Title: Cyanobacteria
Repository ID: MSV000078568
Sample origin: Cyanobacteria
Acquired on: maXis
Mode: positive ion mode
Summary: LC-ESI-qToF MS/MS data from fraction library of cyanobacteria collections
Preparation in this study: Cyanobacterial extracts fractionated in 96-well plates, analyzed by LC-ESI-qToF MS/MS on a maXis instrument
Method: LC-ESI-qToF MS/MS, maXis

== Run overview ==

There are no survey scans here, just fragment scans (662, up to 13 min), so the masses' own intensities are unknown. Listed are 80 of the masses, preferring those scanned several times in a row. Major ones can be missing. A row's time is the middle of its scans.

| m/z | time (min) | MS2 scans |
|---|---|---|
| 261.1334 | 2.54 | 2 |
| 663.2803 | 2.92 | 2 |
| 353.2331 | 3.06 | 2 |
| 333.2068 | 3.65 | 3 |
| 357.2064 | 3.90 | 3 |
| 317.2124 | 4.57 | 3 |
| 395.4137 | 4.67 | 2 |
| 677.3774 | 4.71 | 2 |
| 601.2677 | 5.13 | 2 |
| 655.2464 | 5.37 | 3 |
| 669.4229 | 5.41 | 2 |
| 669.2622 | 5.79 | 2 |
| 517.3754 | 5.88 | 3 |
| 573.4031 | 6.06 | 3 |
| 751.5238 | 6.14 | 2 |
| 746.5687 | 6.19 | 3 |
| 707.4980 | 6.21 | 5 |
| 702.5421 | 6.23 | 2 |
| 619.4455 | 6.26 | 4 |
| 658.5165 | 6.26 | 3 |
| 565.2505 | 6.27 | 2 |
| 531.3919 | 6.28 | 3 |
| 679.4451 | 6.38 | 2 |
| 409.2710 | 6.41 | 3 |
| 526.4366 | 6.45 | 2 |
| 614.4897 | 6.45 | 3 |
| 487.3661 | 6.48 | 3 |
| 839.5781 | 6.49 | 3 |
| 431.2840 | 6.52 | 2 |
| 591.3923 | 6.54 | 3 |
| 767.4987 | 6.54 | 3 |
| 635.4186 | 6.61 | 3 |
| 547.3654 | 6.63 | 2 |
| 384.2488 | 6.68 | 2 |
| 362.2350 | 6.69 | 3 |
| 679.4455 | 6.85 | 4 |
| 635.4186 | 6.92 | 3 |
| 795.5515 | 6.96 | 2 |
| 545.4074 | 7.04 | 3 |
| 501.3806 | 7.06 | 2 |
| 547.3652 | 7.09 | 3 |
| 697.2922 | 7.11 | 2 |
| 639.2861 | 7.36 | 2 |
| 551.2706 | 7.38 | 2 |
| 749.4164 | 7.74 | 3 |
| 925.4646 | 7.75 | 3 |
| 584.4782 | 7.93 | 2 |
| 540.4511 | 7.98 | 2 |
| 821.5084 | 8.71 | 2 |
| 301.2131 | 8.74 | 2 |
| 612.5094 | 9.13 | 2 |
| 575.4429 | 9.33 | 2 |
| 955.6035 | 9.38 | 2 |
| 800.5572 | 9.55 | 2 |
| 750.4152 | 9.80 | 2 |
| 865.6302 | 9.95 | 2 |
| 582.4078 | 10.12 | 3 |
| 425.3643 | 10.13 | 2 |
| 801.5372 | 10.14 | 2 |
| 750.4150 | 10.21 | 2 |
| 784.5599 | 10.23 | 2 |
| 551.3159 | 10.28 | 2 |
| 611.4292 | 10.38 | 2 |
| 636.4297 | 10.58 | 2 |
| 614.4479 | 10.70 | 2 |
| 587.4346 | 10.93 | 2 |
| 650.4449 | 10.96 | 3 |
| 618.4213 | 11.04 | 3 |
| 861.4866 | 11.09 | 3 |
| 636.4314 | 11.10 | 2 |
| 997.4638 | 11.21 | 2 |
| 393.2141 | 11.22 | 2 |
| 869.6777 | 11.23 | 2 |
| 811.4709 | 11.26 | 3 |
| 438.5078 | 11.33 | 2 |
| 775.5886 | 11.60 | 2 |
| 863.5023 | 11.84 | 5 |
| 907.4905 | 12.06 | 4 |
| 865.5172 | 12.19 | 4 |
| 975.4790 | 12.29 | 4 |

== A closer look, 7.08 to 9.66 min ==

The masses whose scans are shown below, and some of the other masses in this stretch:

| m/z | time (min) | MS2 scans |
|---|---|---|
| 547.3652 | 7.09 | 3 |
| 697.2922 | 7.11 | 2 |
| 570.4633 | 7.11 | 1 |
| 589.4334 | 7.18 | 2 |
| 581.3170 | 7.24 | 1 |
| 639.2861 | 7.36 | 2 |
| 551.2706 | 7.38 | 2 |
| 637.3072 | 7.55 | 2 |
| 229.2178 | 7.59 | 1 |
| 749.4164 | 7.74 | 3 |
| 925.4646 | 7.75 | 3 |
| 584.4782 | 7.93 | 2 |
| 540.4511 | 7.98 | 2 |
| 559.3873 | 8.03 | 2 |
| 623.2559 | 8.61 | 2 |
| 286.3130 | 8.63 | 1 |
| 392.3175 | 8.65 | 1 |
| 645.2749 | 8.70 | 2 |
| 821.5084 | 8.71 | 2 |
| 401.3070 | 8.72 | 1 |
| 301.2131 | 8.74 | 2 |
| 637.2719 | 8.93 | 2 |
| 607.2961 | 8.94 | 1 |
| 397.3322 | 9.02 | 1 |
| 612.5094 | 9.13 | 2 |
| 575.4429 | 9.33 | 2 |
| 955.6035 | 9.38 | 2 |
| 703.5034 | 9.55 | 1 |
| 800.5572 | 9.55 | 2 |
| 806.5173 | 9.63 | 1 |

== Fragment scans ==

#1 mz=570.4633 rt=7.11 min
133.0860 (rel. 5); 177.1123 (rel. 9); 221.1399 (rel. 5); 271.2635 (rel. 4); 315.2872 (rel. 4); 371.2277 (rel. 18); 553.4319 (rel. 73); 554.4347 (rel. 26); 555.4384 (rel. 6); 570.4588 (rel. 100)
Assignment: Best ion formula, uncertain: C29H64NO9+.
Structure candidates for C29H60O9 [M+NH4]+, most likely first:
CCCCCCCCCCCCCOCCOCCOCCOCCOCCOCCOCCOCCO: 0.28
CC(C)CCCCCCCCCCOCCOCCOCCOCCOCCOCCOCCOCCO: 0.04
other: 0.68
Peak formulas, by exact mass:
553.4319 C29H61O9+ loss of NH3
371.2277 C16H35O9+
271.2635 C17H35O2+
221.1399 C10H21O5+
177.1123 C8H17O4+
133.0860 C6H13O3+

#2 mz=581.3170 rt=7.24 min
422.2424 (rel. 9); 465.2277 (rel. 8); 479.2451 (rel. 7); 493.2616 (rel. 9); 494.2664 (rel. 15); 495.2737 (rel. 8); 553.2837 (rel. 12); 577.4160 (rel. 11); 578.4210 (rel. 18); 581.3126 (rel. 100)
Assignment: Ion C35H41N4O4+, likely [M+H]+ of C35H40N4O4; structure open. This scan alone may not settle the call.
Peak formulas, by exact mass:
581.3126 C35H41N4O4+ (precursor)
553.2837 C33H37N4O4+ loss of C2H4
495.2737 C31H35N4O2+ loss of C4H6O2
494.2664 C33H36NO3+ loss of C2H5N3O
493.2616 C31H33N4O2+ loss of C4H8O2
479.2451 C30H31N4O2+
422.2424 C25H32N3O3+

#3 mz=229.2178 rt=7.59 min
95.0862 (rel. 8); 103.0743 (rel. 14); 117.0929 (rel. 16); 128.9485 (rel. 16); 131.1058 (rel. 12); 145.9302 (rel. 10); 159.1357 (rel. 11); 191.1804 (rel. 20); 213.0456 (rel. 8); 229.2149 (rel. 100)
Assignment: Composition C14H29O2+; not identified further. This scan alone may not settle the call.

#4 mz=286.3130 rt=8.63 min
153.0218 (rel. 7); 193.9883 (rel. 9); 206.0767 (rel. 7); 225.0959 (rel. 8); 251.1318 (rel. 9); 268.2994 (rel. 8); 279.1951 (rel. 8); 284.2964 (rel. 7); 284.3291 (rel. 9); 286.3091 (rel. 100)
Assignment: Best ion formula, uncertain: C18H40NO+. This scan alone may not settle the call.

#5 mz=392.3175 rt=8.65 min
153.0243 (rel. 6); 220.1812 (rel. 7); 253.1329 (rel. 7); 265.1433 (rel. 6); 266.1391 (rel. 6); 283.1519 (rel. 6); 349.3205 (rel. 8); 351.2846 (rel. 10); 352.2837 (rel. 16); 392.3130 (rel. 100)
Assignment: Composition C22H43NNaO3+; not identified further. This ion alone may not settle the call.

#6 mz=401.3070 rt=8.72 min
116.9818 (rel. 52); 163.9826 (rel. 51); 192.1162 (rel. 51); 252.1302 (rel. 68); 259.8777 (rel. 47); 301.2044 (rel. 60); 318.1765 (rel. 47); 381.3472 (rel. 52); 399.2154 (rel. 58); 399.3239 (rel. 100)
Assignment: Best ion formula, uncertain: C26H41O3+. This ion alone may not settle the call.

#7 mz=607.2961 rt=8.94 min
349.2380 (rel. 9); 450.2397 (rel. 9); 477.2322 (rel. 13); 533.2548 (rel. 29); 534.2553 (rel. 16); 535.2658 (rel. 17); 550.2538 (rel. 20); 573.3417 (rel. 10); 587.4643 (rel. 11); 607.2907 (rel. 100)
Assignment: Best ion formula, uncertain: C36H39N4O5+. This ion alone may not settle the call.
Peak formulas, by exact mass:
607.2907 C36H39N4O5+ (precursor)
550.2538 C35H36NO5+ loss of CH3N3
535.2658 C33H35N4O3+ loss of C3H4O2
533.2548 C33H33N4O3+ loss of C3H6O2

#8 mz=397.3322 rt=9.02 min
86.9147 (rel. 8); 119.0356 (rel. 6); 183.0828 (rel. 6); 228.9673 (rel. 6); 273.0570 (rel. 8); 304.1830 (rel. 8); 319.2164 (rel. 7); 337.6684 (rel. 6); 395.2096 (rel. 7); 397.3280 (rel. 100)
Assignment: Best ion formula, uncertain: C24H45O4+. This ion alone may not settle the call.

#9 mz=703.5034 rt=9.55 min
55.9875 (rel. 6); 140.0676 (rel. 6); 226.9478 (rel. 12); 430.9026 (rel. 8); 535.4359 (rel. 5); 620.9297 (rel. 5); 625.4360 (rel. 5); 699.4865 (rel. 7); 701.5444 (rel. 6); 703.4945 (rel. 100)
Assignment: Best ion formula, uncertain: C36H72NaO11+. This ion alone may not settle the call.

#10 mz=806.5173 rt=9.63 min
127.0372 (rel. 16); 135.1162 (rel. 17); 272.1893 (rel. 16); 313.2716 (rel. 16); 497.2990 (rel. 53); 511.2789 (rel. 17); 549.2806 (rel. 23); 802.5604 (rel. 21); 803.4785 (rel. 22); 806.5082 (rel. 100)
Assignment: Best ion formula, uncertain: C43H74NaO12+. What was isolated is the M+1 isotope of that ion.

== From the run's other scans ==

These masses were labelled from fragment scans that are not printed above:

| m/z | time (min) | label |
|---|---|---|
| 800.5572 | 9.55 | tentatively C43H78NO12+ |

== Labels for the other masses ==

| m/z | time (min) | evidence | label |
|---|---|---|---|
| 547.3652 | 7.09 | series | probably an ethoxylated polymer, one of a series 44.026 Da apart in neutral mass |
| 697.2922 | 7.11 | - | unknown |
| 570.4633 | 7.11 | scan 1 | tentatively C29H64NO9+ |
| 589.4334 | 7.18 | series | probably an ethoxylated polymer, one of a series 44.026 Da apart in neutral mass |
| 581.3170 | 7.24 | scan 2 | probably C35H40N4O4 [M+H]+ |
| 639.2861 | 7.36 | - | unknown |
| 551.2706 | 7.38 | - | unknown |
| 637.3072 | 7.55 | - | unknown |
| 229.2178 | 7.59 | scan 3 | probably C14H29O2+ |
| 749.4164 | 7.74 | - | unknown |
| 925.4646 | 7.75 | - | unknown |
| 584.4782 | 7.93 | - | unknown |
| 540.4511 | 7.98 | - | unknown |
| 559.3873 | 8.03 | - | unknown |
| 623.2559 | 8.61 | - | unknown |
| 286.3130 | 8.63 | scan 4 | tentatively C18H40NO+ |
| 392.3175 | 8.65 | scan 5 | probably C22H43NNaO3+ |
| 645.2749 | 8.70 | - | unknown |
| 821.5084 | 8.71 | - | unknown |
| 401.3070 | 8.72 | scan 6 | tentatively C26H41O3+ |
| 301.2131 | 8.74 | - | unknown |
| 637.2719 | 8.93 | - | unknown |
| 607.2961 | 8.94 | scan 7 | tentatively C36H39N4O5+ |
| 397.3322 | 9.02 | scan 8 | tentatively C24H45O4+ |
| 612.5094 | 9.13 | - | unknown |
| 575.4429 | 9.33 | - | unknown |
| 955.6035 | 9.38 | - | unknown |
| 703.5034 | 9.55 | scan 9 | tentatively C36H72NaO11+ |
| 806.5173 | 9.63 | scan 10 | perhaps an isotope peak of C43H74NaO12+ |